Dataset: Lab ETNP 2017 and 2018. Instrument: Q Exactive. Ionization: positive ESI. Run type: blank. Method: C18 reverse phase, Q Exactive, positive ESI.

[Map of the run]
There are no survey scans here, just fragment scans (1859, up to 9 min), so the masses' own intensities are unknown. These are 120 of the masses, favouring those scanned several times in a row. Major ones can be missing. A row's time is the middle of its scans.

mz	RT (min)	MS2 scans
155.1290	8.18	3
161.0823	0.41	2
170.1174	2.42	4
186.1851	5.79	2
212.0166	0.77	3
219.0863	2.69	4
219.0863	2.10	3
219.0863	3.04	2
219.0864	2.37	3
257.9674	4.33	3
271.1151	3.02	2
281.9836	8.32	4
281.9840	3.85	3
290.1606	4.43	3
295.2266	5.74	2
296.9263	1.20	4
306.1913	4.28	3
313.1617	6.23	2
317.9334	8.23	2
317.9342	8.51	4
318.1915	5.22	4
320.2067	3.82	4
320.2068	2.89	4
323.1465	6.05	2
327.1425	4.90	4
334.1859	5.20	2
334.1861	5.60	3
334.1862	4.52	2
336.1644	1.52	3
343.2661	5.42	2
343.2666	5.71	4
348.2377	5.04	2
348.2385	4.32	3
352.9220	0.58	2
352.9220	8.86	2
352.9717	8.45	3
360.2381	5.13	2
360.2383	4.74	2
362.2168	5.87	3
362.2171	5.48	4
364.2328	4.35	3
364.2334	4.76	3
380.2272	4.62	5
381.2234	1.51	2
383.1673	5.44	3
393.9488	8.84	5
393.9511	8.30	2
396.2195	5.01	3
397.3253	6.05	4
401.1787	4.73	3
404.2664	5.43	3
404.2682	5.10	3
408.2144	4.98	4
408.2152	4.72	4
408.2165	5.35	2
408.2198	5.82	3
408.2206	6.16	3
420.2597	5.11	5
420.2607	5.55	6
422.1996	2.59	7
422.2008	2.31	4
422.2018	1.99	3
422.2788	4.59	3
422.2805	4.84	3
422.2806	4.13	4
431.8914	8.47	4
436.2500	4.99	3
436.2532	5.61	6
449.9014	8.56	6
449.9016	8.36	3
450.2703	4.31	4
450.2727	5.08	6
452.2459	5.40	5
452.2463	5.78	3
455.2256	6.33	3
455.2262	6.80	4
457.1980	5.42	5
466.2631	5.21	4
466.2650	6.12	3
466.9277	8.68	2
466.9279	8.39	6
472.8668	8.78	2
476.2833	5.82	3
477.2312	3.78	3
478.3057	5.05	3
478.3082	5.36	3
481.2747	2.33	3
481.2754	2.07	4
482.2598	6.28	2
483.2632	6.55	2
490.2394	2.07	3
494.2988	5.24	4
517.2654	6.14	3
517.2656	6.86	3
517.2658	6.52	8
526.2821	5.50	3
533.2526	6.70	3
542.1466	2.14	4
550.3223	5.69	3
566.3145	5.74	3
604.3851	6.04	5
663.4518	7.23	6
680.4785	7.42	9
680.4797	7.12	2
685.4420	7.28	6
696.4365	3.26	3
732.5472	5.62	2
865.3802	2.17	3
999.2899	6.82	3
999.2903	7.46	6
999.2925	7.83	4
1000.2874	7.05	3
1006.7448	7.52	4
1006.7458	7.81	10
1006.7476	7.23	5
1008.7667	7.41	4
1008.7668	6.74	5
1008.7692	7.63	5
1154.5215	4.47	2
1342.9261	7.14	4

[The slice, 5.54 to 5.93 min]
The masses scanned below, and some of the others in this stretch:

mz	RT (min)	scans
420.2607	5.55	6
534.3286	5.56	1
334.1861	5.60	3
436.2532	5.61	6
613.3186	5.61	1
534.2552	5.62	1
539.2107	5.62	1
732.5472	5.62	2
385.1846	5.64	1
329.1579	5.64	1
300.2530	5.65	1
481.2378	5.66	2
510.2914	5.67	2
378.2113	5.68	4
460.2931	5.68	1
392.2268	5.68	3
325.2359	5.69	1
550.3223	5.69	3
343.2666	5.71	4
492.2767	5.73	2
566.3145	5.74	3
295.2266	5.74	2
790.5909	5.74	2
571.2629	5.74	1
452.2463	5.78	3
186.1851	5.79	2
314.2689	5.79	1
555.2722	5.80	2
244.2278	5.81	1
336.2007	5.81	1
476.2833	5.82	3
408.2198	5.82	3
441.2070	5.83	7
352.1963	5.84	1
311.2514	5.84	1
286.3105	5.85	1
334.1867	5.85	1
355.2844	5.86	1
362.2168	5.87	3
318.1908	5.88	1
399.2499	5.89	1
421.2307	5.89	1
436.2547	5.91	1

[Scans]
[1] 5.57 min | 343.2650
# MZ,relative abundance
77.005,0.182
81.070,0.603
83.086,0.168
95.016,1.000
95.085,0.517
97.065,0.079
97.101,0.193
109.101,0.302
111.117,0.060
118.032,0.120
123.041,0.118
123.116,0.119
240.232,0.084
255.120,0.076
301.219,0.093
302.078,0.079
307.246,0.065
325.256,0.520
Ion C20H39O2S+, likely [M+H]+ of C20H38O2S; structure open. Confidence 0.73.
Ranked candidates for C20H38O2S [M+H]+: CCCCCC=CCC=CCCCCCCCCS(=O)CCO (in silico) 18%; none of these 82%
Peaks: 77.005: C2H5OS+; 81.070: C6H9+; 83.086: C6H11+; 95.016: C2H7O2S+; 95.085: C7H11+; 97.065: C6H9O+; 97.101: C7H13+; 109.101: C8H13+; 111.117: C8H15+; 123.116: C9H15+; 301.219: C17H33O2S+ (C3H6 lost); 307.246: C20H35S+ (2 H2O lost); 325.256: C20H37OS+ (H2O lost)

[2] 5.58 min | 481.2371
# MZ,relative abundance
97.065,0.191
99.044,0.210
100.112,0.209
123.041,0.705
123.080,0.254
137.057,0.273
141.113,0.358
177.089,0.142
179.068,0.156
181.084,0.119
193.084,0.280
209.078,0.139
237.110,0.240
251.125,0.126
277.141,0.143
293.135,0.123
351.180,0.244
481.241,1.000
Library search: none. Formula: undetermined. By mass alone: 141.113 C6H13N4+, 100.112 C6H14N+, 99.044 C5H7O2+, 97.065 C6H9O+.

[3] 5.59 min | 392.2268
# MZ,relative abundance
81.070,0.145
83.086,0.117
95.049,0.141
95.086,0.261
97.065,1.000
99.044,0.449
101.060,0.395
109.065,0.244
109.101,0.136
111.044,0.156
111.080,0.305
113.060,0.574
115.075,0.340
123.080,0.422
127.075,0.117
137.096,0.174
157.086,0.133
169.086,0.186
Best ion formula, uncertain: C18H34NO8+. Confidence 0.64.
Peaks: 81.070: C6H9+; 83.086: C6H11+; 95.049: C6H7O+; 95.086: C7H11+; 97.065: C6H9O+; 99.044: C5H7O2+; 101.060: C5H9O2+; 109.065: C7H9O+; 109.101: C8H13+; 111.044: C6H7O2+; 111.080: C7H11O+; 113.060: C6H9O2+; 115.075: C6H11O2+; 127.075: C7H11O2+; 137.096: C9H13O+; 157.086: C8H13O3+; 169.086: C9H13O3+

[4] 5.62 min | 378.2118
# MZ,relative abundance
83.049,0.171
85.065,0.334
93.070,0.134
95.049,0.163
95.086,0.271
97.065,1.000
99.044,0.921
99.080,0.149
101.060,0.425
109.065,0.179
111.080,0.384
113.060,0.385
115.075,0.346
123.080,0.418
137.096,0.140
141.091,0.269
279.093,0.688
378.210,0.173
Composition C17H32NO8+; not identified further. A better scan would help confirm this. Confidence 0.92.
Ranked candidates for C17H28O8 [M+NH4]+: C(OCC(COCC1CO1)(COCC1CO1)COCC1CO1)C1CO1 20%; none of these 80%
Peaks: 83.049: C5H7O+; 85.065: C5H9O+; 93.070: C7H9+; 95.049: C6H7O+; 95.086: C7H11+; 97.065: C6H9O+; 99.044: C5H7O2+; 99.080: C6H11O+; 101.060: C5H9O2+; 109.065: C7H9O+; 111.080: C7H11O+; 113.060: C6H9O2+; 115.075: C6H11O2+; 137.096: C9H13O+; 141.091: C8H13O2+; 378.210: C17H32NO8+ (precursor)

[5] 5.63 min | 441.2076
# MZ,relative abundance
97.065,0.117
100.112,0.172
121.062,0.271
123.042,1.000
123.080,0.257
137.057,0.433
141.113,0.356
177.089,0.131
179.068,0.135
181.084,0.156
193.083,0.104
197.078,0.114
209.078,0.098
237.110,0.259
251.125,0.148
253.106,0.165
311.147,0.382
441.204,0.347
Ion C20H34NaO9+, likely [M+Na]+ of C20H34O9; structure open. Confidence 0.84.
Peaks: 97.065: C6H9O+; 121.062: C6H10NaO+; 123.042: C5H8NaO2+; 137.057: C6H10NaO2+; 177.089: C9H14NaO2+; 179.068: C8H12NaO3+; 181.084: C8H14NaO3+; 193.083: C9H14NaO3+; 197.078: C8H14NaO4+; 209.078: C9H14NaO4+; 237.110: C11H18NaO4+; 251.125: C12H20NaO4+; 253.106: C11H18NaO5+; 311.147: C14H24NaO6+

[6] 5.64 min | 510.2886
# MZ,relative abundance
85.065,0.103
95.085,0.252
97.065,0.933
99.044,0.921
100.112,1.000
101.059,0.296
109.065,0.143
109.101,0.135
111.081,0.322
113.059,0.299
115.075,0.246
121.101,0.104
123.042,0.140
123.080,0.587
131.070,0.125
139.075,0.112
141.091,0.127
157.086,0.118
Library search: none. Candidate ion formulas, none certain: C27H44NO6S+ 0.84. Assuming C27H44NO6S+: fragments: 157.086 C8H13O3+, 141.091 C8H13O2+, 139.075 C8H11O2+, 131.070 C6H11O3+, 121.101 C9H13+, 115.075 C6H11O2+, 113.059 C6H9O2+, 111.081 C7H11O+, 109.101 C8H13+, 109.065 C7H9O+, 101.059 C5H9O2+, 100.112 C6H14N+, 99.044 C5H7O2+, 97.065 C6H9O+, 95.085 C7H11+, 85.065 C5H9O+.

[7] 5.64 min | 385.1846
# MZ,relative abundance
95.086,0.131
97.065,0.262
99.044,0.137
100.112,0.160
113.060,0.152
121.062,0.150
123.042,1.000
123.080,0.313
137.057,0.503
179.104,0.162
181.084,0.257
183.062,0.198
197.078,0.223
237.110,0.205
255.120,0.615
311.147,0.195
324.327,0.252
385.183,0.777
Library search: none. Formula: undetermined. By mass alone: 113.060 C6H9O2+, 100.112 C6H14N+, 99.044 C5H7O2+, 97.065 C6H9O+, 95.086 C7H11+.

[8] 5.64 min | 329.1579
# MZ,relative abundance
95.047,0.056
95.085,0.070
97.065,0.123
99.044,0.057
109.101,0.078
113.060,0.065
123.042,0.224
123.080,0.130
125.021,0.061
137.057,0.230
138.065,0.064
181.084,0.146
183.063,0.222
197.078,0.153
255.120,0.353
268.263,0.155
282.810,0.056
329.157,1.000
Ion C14H26NaO7+, likely [M+Na]+ of C14H26O7; structure open. Confidence 0.78.
Peaks: 95.047: C4H8NaO+; 95.085: C7H11+; 97.065: C6H9O+; 99.044: C5H7O2+; 109.101: C8H13+; 113.060: C6H9O2+; 123.042: C5H8NaO2+; 125.021: C4H6NaO3+; 137.057: C6H10NaO2+; 181.084: C8H14NaO3+; 183.063: C7H12NaO4+; 197.078: C8H14NaO4+; 255.120: C11H20NaO5+ (C3H6O2 lost); 329.157: C14H26NaO7+ (precursor)

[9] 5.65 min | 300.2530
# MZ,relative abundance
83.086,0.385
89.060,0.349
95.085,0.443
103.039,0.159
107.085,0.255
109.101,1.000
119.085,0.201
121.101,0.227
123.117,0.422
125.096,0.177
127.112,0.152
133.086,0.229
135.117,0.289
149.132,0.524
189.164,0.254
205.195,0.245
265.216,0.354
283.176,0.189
Ion C17H34NO3+, likely [M+NH4]+ of C17H30O3; structure open. Confidence 0.95.
Peaks: 83.086: C6H11+; 95.085: C7H11+; 103.039: C4H7O3+; 107.085: C8H11+; 109.101: C8H13+; 119.085: C9H11+; 121.101: C9H13+; 123.117: C9H15+; 125.096: C8H13O+; 127.112: C8H15O+; 135.117: C10H15+; 149.132: C11H17+; 189.164: C14H21+; 205.195: C15H25+; 265.216: C17H29O2+ (H2O + NH3 lost)

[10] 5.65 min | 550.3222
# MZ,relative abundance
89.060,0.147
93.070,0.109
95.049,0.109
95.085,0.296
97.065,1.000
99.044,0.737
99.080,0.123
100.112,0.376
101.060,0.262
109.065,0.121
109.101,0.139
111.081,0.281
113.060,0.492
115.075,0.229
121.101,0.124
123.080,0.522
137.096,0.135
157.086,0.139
Best ion formula, uncertain: C26H48NO11+. The call may need more than this one scan. Confidence 0.55.
Peaks: 89.060: C4H9O2+; 93.070: C7H9+; 95.049: C6H7O+; 95.085: C7H11+; 97.065: C6H9O+; 99.044: C5H7O2+; 99.080: C6H11O+; 101.060: C5H9O2+; 109.065: C7H9O+; 109.101: C8H13+; 111.081: C7H11O+; 113.060: C6H9O2+; 115.075: C6H11O2+; 121.101: C9H13+; 137.096: C9H13O+; 157.086: C8H13O3+

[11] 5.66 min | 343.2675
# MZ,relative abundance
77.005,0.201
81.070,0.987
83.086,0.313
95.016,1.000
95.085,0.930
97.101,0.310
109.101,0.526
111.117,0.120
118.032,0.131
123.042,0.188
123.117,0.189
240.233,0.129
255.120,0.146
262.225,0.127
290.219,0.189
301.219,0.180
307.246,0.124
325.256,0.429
Ion C20H39O2S+, likely [M+H]+ of C20H38O2S; structure open. Confidence 0.78.
Peaks: 77.005: C2H5OS+; 81.070: C6H9+; 83.086: C6H11+; 95.016: C2H7O2S+; 95.085: C7H11+; 97.101: C7H13+; 109.101: C8H13+; 111.117: C8H15+; 123.117: C9H15+; 301.219: C17H33O2S+ (C3H6 lost); 307.246: C20H35S+ (2 H2O lost); 325.256: C20H37OS+ (H2O lost)

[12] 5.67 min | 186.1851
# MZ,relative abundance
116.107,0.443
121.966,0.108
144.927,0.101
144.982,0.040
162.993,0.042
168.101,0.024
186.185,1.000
Best ion formula, uncertain: C11H24NO+. The call may need more than this one scan. Confidence 0.80.
Ranked candidates for C11H23NO [M+H]+: 4-methyl-N-(2-methylbutyl)pentanamide, CCC(C)CNC(=O)CCC(C)C 13%; CCC(C)CNC(=O)C(C)C(C)C (in silico) 5%; none of these 82%
Peaks: 116.107: C6H14NO+ (C5H10 lost); 186.185: C11H24NO+ (precursor)

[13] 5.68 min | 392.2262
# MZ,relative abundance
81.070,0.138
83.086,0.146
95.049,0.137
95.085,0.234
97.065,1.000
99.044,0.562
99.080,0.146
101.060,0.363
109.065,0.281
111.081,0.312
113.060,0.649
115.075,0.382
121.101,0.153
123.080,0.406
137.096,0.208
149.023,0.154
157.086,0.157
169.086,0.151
Best ion formula, uncertain: C18H34NO8+. Confidence 0.64.
Peaks: 81.070: C6H9+; 83.086: C6H11+; 95.049: C6H7O+; 95.085: C7H11+; 97.065: C6H9O+; 99.044: C5H7O2+; 99.080: C6H11O+; 101.060: C5H9O2+; 109.065: C7H9O+; 111.081: C7H11O+; 113.060: C6H9O2+; 115.075: C6H11O2+; 121.101: C9H13+; 137.096: C9H13O+; 149.023: C8H5O3+; 157.086: C8H13O3+; 169.086: C9H13O3+

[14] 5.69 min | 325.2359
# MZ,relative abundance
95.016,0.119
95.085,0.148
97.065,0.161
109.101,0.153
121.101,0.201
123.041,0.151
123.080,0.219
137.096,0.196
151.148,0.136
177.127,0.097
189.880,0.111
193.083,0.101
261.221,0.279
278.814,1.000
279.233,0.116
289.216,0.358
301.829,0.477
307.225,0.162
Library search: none. Formula: undetermined. Losses from the precursor: H2O to 307.225. By mass alone: 151.148 C11H19+, 137.096 C9H13O+, 121.101 C9H13+, 109.101 C8H13+, 97.065 C6H9O+, 95.085 C7H11+.

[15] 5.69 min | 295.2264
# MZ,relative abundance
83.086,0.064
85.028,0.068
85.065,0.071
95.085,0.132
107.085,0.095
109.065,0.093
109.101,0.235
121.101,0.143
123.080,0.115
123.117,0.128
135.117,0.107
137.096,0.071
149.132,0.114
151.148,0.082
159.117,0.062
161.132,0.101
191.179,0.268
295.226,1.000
Composition C18H31O3+; not identified further. Confidence 1.00.
Peaks: 83.086: C6H11+; 85.028: C4H5O2+; 85.065: C5H9O+; 95.085: C7H11+; 107.085: C8H11+; 109.065: C7H9O+; 109.101: C8H13+; 121.101: C9H13+; 123.117: C9H15+; 135.117: C10H15+; 137.096: C9H13O+; 149.132: C11H17+; 151.148: C11H19+; 159.117: C12H15+; 161.132: C12H17+; 191.179: C14H23+; 295.226: C18H31O3+ (precursor)

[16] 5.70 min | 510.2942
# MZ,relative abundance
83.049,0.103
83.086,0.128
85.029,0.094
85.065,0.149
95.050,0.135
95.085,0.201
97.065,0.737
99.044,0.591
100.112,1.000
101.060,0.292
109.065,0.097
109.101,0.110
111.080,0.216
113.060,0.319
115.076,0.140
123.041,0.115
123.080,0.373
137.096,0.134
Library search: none. Formula: undetermined. By mass alone: 137.096 C9H13O+, 115.076 C6H11O2+, 113.060 C6H9O2+, 111.080 C7H11O+, 109.101 C8H13+, 109.065 C7H9O+, 101.060 C5H9O2+, 100.112 C6H14N+, 99.044 C5H7O2+, 97.065 C6H9O+, 95.085 C7H11+, 95.050 C6H7O+, 85.065 C5H9O+, 85.029 C4H5O2+, 83.086 C6H11+, 83.049 C5H7O+.

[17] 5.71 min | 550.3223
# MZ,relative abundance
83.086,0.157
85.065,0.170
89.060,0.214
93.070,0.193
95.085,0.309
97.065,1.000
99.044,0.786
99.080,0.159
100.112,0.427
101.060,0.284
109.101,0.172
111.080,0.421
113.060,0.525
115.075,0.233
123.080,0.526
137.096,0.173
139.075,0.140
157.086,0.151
Best ion formula, uncertain: C26H48NO11+. The call may need more than this one scan. Confidence 0.56.
Peaks: 83.086: C6H11+; 85.065: C5H9O+; 89.060: C4H9O2+; 93.070: C7H9+; 95.085: C7H11+; 97.065: C6H9O+; 99.044: C5H7O2+; 99.080: C6H11O+; 101.060: C5H9O2+; 109.101: C8H13+; 111.080: C7H11O+; 113.060: C6H9O2+; 115.075: C6H11O2+; 137.096: C9H13O+; 139.075: C8H11O2+; 157.086: C8H13O3+

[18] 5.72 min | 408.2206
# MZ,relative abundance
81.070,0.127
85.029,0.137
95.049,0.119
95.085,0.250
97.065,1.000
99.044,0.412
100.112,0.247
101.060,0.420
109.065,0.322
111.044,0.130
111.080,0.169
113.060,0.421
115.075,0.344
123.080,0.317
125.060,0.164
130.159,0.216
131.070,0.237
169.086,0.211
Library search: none. Candidate ion formulas, none certain: C22H34NO4S+ 0.90. The first would be C22H33NO4S as [M+H]+. Assuming C22H34NO4S+: assigned ions: 169.086 C9H13O3+, 131.070 C6H11O3+, 130.159 C8H20N+, 125.060 C7H9O2+, 115.075 C6H11O2+, 113.060 C6H9O2+, 111.080 C7H11O+, 111.044 C6H7O2+, 109.065 C7H9O+, 101.060 C5H9O2+, 100.112 C6H14N+, 99.044 C5H7O2+, 97.065 C6H9O+, 95.085 C7H11+, 95.049 C6H7O+, 85.029 C4H5O2+, 81.070 C6H9+.

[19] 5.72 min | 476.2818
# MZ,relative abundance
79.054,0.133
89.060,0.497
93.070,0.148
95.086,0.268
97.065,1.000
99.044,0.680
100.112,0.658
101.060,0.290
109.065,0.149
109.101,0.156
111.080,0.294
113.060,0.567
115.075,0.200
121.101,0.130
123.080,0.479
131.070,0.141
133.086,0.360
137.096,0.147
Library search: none. Formula: undetermined. By mass alone: 137.096 C9H13O+, 133.086 C6H13O3+, 131.070 C6H11O3+, 121.101 C9H13+, 115.075 C6H11O2+, 113.060 C6H9O2+, 111.080 C7H11O+, 109.101 C8H13+, 109.065 C7H9O+, 101.060 C5H9O2+, 100.112 C6H14N+, 99.044 C5H7O2+, 97.065 C6H9O+, 95.086 C7H11+, 93.070 C7H9+, 89.060 C4H9O2+, 79.054 C6H7+.

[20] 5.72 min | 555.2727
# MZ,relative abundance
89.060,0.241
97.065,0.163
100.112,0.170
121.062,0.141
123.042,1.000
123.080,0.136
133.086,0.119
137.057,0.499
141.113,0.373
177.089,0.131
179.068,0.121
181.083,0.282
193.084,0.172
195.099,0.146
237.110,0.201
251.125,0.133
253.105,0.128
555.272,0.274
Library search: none. Formula: undetermined. By mass alone: 141.113 C6H13N4+, 133.086 C6H13O3+, 100.112 C6H14N+, 97.065 C6H9O+, 89.060 C4H9O2+.

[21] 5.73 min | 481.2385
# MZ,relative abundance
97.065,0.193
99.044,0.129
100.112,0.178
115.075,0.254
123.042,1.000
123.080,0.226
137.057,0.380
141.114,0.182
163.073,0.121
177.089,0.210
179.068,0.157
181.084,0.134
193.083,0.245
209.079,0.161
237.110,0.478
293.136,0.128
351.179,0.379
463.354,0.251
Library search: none. Formula: undetermined. By mass alone: 141.114 C6H13N4+, 115.075 C6H11O2+, 100.112 C6H14N+, 99.044 C5H7O2+, 97.065 C6H9O+.

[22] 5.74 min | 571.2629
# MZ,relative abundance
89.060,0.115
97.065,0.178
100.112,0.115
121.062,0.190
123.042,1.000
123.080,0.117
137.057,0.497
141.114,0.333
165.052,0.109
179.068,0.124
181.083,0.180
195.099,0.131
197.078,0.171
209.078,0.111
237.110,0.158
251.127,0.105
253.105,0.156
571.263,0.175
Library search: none. Formula: undetermined. By mass alone: 141.114 C6H13N4+, 100.112 C6H14N+, 97.065 C6H9O+, 89.060 C4H9O2+.

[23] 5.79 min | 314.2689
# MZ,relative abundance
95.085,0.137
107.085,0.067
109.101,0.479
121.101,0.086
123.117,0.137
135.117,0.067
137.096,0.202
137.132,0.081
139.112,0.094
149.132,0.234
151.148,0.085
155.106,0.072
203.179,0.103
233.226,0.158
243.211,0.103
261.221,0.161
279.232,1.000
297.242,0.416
Composition C18H36NO3+; not identified further. Confidence 1.00.
Peaks: 95.085: C7H11+; 107.085: C8H11+; 109.101: C8H13+; 121.101: C9H13+; 123.117: C9H15+; 135.117: C10H15+; 137.096: C9H13O+; 137.132: C10H17+; 139.112: C9H15O+; 149.132: C11H17+; 151.148: C11H19+; 155.106: C9H15O2+; 203.179: C15H23+; 233.226: C17H29+; 243.211: C18H27+; 261.221: C18H29O+ (2 H2O + NH3 lost); 279.232: C18H31O2+ (H2O + NH3 lost); 297.242: C18H33O3+ (NH3 lost)

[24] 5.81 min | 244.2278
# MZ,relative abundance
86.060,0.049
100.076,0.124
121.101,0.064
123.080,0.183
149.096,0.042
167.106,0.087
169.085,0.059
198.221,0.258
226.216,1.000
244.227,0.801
Ion C14H30NO2+, likely [M+H]+ of C14H29NO2; structure open. Confidence 0.84.
Peaks: 86.060: C4H8NO+; 100.076: C5H10NO+; 121.101: C9H13+; 198.221: C13H28N+ (CH2O2 lost); 226.216: C14H28NO+ (H2O lost); 244.227: C14H30NO2+ (precursor)

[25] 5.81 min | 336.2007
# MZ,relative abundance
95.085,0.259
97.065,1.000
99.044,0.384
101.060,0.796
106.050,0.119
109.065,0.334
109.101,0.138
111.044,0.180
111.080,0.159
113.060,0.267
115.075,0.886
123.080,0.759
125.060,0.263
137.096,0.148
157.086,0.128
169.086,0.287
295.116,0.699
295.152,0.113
Ion C15H30NO7+, likely [M+NH4]+ of C15H26O7; structure open. Confidence 0.87.
Peaks: 95.085: C7H11+; 97.065: C6H9O+; 99.044: C5H7O2+; 101.060: C5H9O2+; 109.065: C7H9O+; 109.101: C8H13+; 111.044: C6H7O2+; 111.080: C7H11O+; 113.060: C6H9O2+; 115.075: C6H11O2+; 125.060: C7H9O2+; 137.096: C9H13O+; 157.086: C8H13O3+; 169.086: C9H13O3+

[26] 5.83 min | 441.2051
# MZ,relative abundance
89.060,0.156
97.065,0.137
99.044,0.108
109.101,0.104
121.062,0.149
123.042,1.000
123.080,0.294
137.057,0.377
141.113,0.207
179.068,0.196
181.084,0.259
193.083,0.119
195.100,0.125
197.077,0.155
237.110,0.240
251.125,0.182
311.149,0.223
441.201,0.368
Reads as magnesium adduct ion (MgC17H34N2O8Na+). Confidence 0.56.

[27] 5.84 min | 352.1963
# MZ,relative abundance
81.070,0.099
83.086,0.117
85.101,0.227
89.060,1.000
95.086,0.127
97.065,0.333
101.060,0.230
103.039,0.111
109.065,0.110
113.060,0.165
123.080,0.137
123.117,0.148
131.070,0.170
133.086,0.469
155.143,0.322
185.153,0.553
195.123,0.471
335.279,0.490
Ion C15H30NO8+, likely [M+NH4]+ of C15H26O8; structure open. A better scan would help confirm this. Confidence 0.83.
Peaks: 81.070: C6H9+; 83.086: C6H11+; 85.101: C6H13+; 89.060: C4H9O2+; 95.086: C7H11+; 97.065: C6H9O+; 101.060: C5H9O2+; 103.039: C4H7O3+; 109.065: C7H9O+; 113.060: C6H9O2+; 123.117: C9H15+; 131.070: C6H11O3+; 133.086: C6H13O3+; 155.143: C10H19O+; 185.153: C11H21O2+; 195.123: C8H19O5+

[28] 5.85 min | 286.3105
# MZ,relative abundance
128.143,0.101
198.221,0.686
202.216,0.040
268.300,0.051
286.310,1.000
Ion C18H40NO+, likely [M+H]+ of C18H39NO; structure open. Confidence 0.88.
Peaks: 128.143: C8H18N+; 198.221: C13H28N+ (C5H12O lost); 202.216: C12H28NO+ (C6H12 lost); 268.300: C18H38N+ (H2O lost); 286.310: C18H40NO+ (precursor)

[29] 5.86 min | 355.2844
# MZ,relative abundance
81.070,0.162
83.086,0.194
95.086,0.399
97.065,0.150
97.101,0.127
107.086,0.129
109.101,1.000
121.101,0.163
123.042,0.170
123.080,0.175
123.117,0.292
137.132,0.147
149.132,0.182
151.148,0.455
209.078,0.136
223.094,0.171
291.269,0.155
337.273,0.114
Ion C21H39O4+, likely [M+H]+ of C21H38O4; structure open. Confidence 0.78.
Peaks: 81.070: C6H9+; 83.086: C6H11+; 95.086: C7H11+; 97.065: C6H9O+; 97.101: C7H13+; 107.086: C8H11+; 109.101: C8H13+; 121.101: C9H13+; 123.117: C9H15+; 137.132: C10H17+; 149.132: C11H17+; 151.148: C11H19+; 291.269: C20H35O+ (CH2O2 + H2O lost); 337.273: C21H37O3+ (H2O lost)

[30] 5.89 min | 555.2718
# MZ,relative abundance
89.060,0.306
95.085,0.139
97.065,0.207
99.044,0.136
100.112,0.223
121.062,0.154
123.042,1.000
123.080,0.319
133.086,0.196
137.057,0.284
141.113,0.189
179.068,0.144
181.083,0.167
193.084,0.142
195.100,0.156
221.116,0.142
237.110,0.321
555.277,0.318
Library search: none. Formula: undetermined. By mass alone: 141.113 C6H13N4+, 133.086 C6H13O3+, 100.112 C6H14N+, 99.044 C5H7O2+, 97.065 C6H9O+, 95.085 C7H11+, 89.060 C4H9O2+.

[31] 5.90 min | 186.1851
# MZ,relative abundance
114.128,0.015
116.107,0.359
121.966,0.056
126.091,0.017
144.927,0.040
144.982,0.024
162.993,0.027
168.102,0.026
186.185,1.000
Ion C11H24NO+, likely [M+H]+ of C11H23NO; structure open. Confidence 0.94.
Ranked candidates for C11H23NO [M+H]+: 4-methyl-N-(2-methylbutyl)pentanamide, CCC(C)CNC(=O)CCC(C)C 18%; CCC(C)CNC(=O)C(C)C(C)C (in silico) 7%; N-[(2S)-2-methylbutyl]hexanamide, CCCCCC(=O)NCC(C)CC 3%; none of these 72%
Peaks: 114.128: C7H16N+ (C4H8O lost); 116.107: C6H14NO+ (C5H10 lost); 186.185: C11H24NO+ (precursor)

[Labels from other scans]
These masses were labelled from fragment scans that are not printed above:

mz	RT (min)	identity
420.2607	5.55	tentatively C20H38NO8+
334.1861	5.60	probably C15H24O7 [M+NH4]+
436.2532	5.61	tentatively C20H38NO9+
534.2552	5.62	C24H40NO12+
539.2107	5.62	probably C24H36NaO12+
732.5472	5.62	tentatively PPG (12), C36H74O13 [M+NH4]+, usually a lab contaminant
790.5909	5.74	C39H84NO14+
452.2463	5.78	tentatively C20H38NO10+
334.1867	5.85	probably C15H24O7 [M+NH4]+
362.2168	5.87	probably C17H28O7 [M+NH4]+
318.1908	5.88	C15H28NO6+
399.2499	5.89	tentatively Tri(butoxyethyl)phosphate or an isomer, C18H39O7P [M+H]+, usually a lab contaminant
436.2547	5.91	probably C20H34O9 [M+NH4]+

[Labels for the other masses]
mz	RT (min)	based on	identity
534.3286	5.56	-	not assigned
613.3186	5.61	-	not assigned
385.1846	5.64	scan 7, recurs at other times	not assigned (perhaps background, or a peak's tail)
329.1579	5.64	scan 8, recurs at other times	probably C14H26O7 [M+Na]+ (perhaps background, or a peak's tail)
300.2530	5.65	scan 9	probably C17H30O3 [M+NH4]+
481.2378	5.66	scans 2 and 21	not assigned
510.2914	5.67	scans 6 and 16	not assigned
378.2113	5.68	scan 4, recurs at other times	probably C17H32NO8+ (perhaps background, or a peak's tail)
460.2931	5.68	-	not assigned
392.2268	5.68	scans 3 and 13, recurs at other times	tentatively C18H34NO8+ (perhaps background, or a peak's tail)
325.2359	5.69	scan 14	not assigned
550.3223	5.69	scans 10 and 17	tentatively C26H48NO11+
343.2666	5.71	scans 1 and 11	probably C20H38O2S [M+H]+
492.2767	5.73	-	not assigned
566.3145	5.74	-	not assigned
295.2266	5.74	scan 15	C18H31O3+
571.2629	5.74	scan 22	not assigned
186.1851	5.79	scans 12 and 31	probably C11H23NO [M+H]+
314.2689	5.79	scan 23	C18H36NO3+
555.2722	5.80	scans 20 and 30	not assigned
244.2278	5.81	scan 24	probably C14H29NO2 [M+H]+
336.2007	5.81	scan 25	probably C15H26O7 [M+NH4]+
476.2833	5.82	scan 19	not assigned
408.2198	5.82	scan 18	not assigned
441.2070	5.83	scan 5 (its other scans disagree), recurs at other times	probably C20H34O9 [M+Na]+ (perhaps background, or a peak's tail)
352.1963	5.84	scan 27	probably C15H26O8 [M+NH4]+
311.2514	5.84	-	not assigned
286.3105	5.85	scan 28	probably C18H39NO [M+H]+
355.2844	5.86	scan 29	probably C21H38O4 [M+H]+
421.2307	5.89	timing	probably [M+Na]+ of the molecule that gives 399.2499 (tentatively Tri(butoxyethyl)phosphate or an isomer), usually a lab contaminant

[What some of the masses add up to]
- At 5.89 min, 2 masses probably come from one molecule, tentatively Tri(butoxyethyl)phosphate or an isomer (C18H39O7P), usually a lab contaminant: 399.2499 [M+H]+ and 421.2307 [M+Na]+.